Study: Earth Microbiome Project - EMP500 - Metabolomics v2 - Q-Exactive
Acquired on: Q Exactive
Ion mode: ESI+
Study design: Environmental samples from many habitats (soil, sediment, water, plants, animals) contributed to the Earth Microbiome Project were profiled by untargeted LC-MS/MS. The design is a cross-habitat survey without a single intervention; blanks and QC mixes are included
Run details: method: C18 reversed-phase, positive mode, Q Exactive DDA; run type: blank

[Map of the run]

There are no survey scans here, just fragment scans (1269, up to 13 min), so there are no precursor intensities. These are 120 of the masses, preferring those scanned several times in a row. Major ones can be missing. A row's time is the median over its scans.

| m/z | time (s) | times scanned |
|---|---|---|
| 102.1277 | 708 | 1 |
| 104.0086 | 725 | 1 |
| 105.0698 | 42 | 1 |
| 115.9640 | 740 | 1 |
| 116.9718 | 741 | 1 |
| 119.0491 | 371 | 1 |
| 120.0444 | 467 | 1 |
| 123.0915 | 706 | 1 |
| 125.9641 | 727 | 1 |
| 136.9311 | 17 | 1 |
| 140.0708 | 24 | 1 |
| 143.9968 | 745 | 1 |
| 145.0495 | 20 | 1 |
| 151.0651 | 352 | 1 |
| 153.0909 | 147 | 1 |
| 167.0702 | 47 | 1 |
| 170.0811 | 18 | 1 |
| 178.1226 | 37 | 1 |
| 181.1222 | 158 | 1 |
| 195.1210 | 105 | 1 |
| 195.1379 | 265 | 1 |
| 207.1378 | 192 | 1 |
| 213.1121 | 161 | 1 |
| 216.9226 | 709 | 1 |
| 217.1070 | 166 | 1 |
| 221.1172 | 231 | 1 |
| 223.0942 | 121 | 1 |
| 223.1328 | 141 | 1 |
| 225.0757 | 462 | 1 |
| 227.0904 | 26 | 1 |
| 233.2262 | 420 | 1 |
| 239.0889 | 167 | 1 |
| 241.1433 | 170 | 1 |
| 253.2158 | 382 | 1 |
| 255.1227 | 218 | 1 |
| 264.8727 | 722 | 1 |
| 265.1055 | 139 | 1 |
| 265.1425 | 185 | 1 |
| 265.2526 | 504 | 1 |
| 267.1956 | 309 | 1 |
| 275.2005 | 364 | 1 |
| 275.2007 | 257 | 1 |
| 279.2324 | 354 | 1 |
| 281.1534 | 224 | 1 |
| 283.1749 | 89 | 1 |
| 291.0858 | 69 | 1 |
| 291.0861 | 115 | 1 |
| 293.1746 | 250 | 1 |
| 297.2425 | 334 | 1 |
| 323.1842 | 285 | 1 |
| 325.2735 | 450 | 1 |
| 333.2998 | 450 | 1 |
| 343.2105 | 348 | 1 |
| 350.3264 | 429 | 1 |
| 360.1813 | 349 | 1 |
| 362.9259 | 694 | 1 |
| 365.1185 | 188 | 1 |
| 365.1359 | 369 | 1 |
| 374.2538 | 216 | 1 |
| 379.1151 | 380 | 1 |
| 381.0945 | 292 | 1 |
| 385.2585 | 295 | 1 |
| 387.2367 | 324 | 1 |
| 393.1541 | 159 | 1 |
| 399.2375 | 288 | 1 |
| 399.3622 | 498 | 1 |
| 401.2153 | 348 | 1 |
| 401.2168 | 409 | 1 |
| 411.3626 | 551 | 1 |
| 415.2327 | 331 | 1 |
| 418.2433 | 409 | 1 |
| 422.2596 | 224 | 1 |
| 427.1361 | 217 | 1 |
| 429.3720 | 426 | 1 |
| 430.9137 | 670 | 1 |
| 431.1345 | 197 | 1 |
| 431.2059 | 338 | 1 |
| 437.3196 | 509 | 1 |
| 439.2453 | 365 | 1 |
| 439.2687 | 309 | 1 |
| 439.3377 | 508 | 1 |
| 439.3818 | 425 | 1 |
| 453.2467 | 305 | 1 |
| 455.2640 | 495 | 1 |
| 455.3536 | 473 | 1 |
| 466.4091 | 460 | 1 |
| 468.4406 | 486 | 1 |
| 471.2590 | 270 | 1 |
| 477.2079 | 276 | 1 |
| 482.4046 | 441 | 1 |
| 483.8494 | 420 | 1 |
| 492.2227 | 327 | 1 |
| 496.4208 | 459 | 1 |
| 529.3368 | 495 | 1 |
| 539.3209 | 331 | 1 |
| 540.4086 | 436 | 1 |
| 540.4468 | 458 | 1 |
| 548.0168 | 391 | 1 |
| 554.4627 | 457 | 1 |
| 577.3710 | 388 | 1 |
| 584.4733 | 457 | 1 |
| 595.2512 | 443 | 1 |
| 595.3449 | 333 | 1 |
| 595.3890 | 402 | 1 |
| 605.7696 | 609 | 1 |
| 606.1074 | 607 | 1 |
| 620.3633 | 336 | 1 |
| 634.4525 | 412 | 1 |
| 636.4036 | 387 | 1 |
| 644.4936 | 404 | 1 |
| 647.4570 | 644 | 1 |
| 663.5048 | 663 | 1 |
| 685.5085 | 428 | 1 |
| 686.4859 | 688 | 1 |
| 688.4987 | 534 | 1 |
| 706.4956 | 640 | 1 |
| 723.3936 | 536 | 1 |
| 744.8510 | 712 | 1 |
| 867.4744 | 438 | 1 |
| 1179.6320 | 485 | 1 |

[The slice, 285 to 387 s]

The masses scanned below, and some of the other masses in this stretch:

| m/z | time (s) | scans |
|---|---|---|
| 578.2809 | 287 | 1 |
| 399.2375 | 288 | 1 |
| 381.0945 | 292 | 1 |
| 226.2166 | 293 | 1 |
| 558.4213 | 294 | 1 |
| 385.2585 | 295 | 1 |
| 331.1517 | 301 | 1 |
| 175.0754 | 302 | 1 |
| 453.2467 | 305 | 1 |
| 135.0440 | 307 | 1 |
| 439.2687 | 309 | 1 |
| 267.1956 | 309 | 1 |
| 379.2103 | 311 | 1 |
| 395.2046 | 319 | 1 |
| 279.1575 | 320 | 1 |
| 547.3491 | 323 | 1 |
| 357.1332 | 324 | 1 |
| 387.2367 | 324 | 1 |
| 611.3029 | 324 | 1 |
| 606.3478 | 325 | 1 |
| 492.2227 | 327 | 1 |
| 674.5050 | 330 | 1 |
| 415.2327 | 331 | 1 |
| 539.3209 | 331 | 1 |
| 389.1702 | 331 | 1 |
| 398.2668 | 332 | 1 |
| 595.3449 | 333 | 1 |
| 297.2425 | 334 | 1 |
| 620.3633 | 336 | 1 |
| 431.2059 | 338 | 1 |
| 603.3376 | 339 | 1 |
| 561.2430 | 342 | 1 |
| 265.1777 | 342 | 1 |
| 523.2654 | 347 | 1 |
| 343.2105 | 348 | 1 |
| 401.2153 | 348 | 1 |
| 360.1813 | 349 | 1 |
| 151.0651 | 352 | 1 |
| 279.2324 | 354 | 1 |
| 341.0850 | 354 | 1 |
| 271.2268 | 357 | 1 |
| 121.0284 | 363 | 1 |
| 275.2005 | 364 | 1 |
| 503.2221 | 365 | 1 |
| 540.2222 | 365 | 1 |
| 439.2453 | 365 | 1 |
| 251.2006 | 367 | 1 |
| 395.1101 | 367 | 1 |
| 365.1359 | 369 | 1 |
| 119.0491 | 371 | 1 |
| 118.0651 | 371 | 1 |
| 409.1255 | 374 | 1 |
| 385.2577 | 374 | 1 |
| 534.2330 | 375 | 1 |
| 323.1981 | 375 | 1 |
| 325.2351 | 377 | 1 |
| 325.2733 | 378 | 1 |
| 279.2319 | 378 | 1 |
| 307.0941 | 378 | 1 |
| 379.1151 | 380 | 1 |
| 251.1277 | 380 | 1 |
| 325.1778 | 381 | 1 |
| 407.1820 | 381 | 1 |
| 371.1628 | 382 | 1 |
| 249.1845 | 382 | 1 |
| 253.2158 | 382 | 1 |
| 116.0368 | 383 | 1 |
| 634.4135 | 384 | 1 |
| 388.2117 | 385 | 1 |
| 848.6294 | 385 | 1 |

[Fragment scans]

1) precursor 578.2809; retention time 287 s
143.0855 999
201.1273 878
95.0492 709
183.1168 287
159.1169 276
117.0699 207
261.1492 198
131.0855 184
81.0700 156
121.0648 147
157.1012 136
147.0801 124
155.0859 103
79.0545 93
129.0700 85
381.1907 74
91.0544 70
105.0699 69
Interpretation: Peaks explained: 201.1273 C14H17O+, 183.1168 C14H15+, 159.1169 C12H15+, 143.0855 C11H11+, 117.0699 C9H9+, 95.0492 C6H7O+. C26H44NO13+; most likely C26H40O13 as [M+NH4]+. No structure assigned.

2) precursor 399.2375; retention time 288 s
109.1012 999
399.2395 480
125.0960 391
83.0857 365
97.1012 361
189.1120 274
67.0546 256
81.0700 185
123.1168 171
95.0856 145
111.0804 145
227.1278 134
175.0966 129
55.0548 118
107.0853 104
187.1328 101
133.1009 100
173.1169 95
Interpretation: Assigned ions: 125.0960 C8H13O+, 109.1012 C8H13+, 97.1012 C7H13+, 83.0857 C6H11+. The ion is C21H35O7+.

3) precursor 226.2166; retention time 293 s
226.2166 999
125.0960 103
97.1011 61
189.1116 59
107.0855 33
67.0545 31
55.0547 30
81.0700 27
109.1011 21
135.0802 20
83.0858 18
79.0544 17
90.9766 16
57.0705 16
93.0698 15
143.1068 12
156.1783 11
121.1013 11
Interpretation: The ion is C14H28NO+.

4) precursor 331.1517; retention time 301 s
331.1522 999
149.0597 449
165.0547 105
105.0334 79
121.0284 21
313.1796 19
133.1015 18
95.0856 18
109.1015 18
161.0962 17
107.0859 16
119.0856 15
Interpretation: Ion formula probably C17H24NaO5+. Another ion of the same compound would help confirm this.

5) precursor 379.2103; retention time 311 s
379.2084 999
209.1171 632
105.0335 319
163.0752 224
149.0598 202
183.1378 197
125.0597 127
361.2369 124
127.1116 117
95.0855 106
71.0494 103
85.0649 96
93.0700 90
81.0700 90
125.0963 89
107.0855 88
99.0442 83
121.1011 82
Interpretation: Low-mass fragments fit 127.1116 C8H15O+, 125.0597 C7H9O2+, 95.0855 C7H11+, 85.0649 C5H9O+, 71.0494 C4H7O+. Tentative formulas, best first: C21H31O6+ 0.33.

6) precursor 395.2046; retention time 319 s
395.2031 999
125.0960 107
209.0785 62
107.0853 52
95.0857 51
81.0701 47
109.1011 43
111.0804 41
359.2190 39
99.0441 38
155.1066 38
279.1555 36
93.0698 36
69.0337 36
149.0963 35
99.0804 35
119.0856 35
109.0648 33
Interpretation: Ion formula probably C19H32NaO7+. Another ion of the same compound would help confirm this.

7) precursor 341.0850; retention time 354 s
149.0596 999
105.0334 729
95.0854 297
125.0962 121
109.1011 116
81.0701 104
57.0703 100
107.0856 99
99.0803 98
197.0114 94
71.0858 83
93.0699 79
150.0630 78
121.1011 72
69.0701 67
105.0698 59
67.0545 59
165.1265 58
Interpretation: Low-mass fragments fit 125.0962 C8H13O+, 109.1011 C8H13+, 95.0854 C7H11+, 81.0701 C6H9+, 57.0703 C4H9+. Tentative formulas, best first: C13H18NaO9+ 0.12.

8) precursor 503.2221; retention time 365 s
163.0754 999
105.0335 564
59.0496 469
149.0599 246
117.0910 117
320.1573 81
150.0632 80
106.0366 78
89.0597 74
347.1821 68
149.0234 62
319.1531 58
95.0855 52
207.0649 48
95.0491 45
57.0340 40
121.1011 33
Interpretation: Low-mass fragments fit 117.0910 C6H13O2+, 95.0855 C7H11+, 89.0597 C4H9O2+, 59.0496 C3H7O+.

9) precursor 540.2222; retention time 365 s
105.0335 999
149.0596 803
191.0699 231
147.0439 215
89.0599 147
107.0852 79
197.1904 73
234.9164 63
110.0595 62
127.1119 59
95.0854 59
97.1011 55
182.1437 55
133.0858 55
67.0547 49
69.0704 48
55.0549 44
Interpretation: Tentative formulas, best first: C29H34NO9+ 0.80. If C29H34NO9+: fragments: 191.0699 C11H11O3+, 149.0596 C9H9O2+, 147.0439 C9H7O2+, 105.0335 C7H5O+.

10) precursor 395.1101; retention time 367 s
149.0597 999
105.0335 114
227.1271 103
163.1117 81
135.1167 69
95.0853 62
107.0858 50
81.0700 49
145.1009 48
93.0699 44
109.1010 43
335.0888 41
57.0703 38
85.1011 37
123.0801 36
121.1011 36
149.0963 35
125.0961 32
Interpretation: Tentative formulas, best first: C15H24O10P+ 0.55; C20H20NaO7+ 0.38. Top candidate: [M+H]+ of C15H23O10P. If C15H24O10P+: fragments: 227.1271 C12H19O4+, 163.1117 C11H15O+, 149.0597 C9H9O2+, 105.0335 C7H5O+.

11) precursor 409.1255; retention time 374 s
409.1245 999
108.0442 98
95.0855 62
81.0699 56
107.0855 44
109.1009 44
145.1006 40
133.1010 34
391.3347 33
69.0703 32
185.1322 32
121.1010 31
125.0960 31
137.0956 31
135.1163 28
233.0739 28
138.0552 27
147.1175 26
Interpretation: Assigned ions: 95.0855 C7H11+, 81.0699 C6H9+. Ion formula probably C21H22NaO7+.

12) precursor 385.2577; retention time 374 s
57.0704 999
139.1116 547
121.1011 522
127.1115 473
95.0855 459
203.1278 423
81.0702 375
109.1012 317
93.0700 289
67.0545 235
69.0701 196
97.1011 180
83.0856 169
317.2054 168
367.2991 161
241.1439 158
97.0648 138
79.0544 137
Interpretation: Assigned ions: 139.1116 C9H15O+, 121.1011 C9H13+, 57.0704 C4H9+. Ion formula probably C21H37O6+.

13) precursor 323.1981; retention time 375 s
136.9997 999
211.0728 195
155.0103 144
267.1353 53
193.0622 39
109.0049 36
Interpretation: Fragment formulas: 267.1353 C11H24O5P+, 211.0728 C7H16O5P+, 155.0103 C3H8O5P+, 136.9997 C3H6O4P+. [M+H]+ of C15H31O5P, probably butyl 3-dibutoxyphosphorylpropanoate, CCCCOC(=O)CCP(=O)(OCCCC)OCCCC. Likely class: Organic phosphonic acids and derivatives.
Ranked candidates for C15H31O5P [M+H]+: butyl 3-dibutoxyphosphorylpropanoate, CCCCOC(=O)CCP(=O)(OCCCC)OCCCC, p=73% | not listed, p=27%

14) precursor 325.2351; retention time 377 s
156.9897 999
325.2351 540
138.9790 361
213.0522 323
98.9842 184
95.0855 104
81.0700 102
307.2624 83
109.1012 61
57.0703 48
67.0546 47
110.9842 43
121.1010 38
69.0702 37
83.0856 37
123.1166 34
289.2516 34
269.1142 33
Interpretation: Fragment formulas: 109.1012 C8H13+, 95.0855 C7H11+, 81.0700 C6H9+, 57.0703 C4H9+. Ion formula probably C17H34NaO4+.

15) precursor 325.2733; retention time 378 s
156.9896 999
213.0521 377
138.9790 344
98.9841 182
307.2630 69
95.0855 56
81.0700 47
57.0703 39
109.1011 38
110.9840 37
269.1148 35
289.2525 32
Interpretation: Assigned ions: 307.2630 C20H35O2+, 95.0855 C7H11+. C20H37O3+; most likely C20H36O3 as [M+H]+. No structure assigned. Much of the strong signal is not assigned to this ion.

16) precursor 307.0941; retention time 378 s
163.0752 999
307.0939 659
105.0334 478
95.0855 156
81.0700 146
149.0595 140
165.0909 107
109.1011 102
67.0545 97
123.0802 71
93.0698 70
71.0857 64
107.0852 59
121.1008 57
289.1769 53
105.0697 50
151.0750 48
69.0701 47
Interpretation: Peaks explained: 163.0752 C10H11O2+, 105.0334 C7H5O+, 95.0855 C7H11+, 81.0700 C6H9+. C17H16NaO4+; most likely C17H16O4 as [M+Na]+. No structure assigned.
Ranked candidates for C17H16O4 [M+Na]+: CC(COC(=O)c1ccccc1)OC(=O)c1ccccc1, p=47% | 3-benzoyloxypropyl benzoate, O=C(OCCCOC(=O)c1ccccc1)c1ccccc1, p=14% | not listed, p=39%

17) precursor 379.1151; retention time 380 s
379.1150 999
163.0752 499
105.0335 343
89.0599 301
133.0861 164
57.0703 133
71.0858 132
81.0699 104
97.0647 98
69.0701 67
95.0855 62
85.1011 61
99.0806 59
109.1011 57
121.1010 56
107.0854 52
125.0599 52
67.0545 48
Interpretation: Tentative formulas, best first: C15H24O9P+ 0.68; C20H20NaO6+ 0.22. Top candidate: [M+H]+ of C15H23O9P. If C15H24O9P+: fragments: 163.0752 C10H11O2+, 133.0861 C6H13O3+, 105.0335 C7H5O+, 89.0599 C4H9O2+, 71.0858 C5H11+, 57.0703 C4H9+.

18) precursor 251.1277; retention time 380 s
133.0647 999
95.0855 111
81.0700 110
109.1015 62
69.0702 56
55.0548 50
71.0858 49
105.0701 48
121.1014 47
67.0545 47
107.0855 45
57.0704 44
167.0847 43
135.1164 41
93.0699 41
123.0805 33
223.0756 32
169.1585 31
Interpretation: Fragment formulas: 133.0647 C9H9O+, 109.1015 C8H13+, 95.0855 C7H11+, 81.0700 C6H9+, 69.0702 C5H9+, 55.0548 C4H7+. C14H19O4+; most likely C14H18O4 as [M+H]+. No structure assigned.

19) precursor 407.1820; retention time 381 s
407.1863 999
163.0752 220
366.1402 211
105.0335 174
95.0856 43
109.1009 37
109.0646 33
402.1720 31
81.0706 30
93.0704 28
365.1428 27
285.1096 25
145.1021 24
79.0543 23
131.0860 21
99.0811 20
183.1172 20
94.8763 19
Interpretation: Low-mass fragments fit 109.1009 C8H13+, 109.0646 C7H9O+, 95.0856 C7H11+, 93.0704 C7H9+, 79.0543 C6H7+.

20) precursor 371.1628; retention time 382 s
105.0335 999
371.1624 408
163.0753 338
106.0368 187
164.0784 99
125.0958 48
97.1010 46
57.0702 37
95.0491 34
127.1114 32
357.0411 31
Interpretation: Tentative formulas, best first: C17H27N2O5S+ 0.10.

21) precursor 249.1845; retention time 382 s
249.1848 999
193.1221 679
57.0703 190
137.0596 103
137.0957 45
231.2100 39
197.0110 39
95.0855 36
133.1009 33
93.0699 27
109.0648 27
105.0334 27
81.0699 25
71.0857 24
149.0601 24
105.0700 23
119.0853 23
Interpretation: Mass differences fit C4H8 to 193.1221. Fragments: 193.1221 C12H17O2+, 137.0957 C9H13O+, 137.0596 C8H9O2+, 133.1009 C10H13+, 95.0855 C7H11+, 57.0703 C4H9+. Tentatively 3',5'-Bis(tert-butyl)-4'-hydroxyacetophenone, CC(=O)c1cc(C(C)(C)C)c(O)c(C(C)(C)C)c1 (C16H24O2, [M+H]+).
Ranked candidates for C16H24O2 [M+H]+: 3',5'-Bis(tert-butyl)-4'-hydroxyacetophenone, CC(=O)c1cc(C(C)(C)C)c(O)c(C(C)(C)C)c1, p=62% | not listed, p=38%

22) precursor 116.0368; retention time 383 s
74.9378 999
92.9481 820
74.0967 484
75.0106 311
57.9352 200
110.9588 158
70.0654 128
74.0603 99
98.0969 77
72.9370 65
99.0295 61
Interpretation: No confident match or formula.

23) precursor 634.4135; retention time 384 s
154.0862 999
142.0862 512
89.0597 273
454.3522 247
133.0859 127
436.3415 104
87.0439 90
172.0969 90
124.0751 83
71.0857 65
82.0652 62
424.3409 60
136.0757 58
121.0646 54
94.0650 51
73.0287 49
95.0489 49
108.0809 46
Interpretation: Low-mass fragments fit 154.0862 C8H12NO2+, 142.0862 C7H12NO2+, 133.0859 C6H13O3+, 89.0597 C4H9O2+, 87.0439 C4H7O2+. Possible markers: 89.0597 (polyethylene glycol unit).

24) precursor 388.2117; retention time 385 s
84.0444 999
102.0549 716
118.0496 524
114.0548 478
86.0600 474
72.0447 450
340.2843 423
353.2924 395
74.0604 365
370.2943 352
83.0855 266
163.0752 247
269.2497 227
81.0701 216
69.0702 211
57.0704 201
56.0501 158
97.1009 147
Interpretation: Ion formula probably C22H30NO5+. This scan alone may not settle the call.

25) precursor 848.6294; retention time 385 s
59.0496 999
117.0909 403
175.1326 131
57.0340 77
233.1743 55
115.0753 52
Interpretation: Peaks explained: 117.0909 C6H13O2+, 59.0496 C3H7O+. [M+NH4]+ of C42H86O15, probably CC(O)COC(C)COC(C)COC(C)COC(C)COC(C)COC(C)COC(C)COC(C)COC(C)COC(C)COC(C)COC(C)COC(C)CO.
Ranked candidates for C42H86O15 [M+NH4]+: CC(O)COC(C)COC(C)COC(C)COC(C)COC(C)COC(C)COC(C)COC(C)COC(C)COC(C)COC(C)COC(C)COC(C)CO, p=80% | not listed, p=20%

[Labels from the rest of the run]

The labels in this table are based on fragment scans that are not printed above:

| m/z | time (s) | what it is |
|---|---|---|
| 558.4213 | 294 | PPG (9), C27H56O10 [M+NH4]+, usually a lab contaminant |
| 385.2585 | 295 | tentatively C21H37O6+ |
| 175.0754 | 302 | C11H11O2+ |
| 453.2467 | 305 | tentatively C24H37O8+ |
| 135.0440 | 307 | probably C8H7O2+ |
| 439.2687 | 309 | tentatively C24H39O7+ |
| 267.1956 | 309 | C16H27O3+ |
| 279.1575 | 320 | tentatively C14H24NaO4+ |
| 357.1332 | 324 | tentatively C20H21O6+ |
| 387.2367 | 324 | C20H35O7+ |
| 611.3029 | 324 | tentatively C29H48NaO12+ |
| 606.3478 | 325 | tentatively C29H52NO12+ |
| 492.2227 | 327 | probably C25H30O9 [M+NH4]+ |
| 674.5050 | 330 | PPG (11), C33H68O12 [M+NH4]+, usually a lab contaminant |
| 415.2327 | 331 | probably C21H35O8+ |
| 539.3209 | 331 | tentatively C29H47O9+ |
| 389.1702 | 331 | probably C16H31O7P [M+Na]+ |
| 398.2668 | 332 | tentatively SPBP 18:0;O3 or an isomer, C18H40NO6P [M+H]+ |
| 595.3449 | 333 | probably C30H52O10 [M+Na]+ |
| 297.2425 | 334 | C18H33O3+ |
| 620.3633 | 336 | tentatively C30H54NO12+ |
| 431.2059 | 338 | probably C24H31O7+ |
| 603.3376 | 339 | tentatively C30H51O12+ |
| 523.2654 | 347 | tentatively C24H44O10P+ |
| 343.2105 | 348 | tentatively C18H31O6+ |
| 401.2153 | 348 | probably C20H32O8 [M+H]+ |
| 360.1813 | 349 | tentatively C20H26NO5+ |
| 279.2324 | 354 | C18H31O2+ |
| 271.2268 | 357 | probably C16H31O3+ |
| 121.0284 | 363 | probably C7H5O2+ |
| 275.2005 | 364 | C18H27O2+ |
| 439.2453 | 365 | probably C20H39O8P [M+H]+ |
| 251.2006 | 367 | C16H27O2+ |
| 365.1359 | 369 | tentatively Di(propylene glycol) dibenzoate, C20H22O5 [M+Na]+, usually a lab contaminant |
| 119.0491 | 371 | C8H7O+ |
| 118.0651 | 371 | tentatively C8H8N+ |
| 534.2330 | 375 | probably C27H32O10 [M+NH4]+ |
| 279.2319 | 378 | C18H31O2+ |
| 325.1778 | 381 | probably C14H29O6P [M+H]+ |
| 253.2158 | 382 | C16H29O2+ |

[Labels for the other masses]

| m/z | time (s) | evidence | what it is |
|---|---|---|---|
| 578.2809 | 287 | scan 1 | probably C26H40O13 [M+NH4]+ |
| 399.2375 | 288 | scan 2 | C21H35O7+ |
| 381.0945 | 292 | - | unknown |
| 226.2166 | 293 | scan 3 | C14H28NO+ |
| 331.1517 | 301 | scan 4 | tentatively C17H24NaO5+ |
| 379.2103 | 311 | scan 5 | unknown |
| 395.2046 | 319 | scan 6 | tentatively C19H32NaO7+ |
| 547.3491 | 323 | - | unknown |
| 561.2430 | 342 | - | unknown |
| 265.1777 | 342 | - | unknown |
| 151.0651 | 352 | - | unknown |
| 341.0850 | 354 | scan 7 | unknown |
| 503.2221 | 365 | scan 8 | unknown |
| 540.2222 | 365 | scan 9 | unknown |
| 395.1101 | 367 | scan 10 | unknown |
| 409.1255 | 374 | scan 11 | tentatively C21H22NaO7+ |
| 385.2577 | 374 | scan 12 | tentatively C21H37O6+ |
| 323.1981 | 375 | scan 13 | likely butyl 3-dibutoxyphosphorylpropanoate, C15H31O5P [M+H]+, usually a lab contaminant |
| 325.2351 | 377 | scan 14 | tentatively C17H34NaO4+ |
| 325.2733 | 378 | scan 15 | probably C20H36O3 [M+H]+ (the spectrum may be mixed) |
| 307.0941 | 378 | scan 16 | probably C17H16O4 [M+Na]+ |
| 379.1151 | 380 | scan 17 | unknown |
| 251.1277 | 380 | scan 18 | probably C14H18O4 [M+H]+ |
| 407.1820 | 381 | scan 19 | unknown |
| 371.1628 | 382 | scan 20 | unknown |
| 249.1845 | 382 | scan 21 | tentatively 3',5'-Bis(tert-butyl)-4'-hydroxyacetophenone, C16H24O2 [M+H]+, usually a lab contaminant |
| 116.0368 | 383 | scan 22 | unknown |
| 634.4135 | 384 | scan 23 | unknown |
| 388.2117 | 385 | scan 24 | tentatively C22H30NO5+ |
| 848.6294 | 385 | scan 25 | likely CC(O)COC(C)COC(C)COC(C)COC(C)COC(C)COC(C)COC(C)COC(C)COC(C)COC(C)COC(C)COC(C)COC(C)CO, C42H86O15 [M+NH4]+, usually a lab contaminant |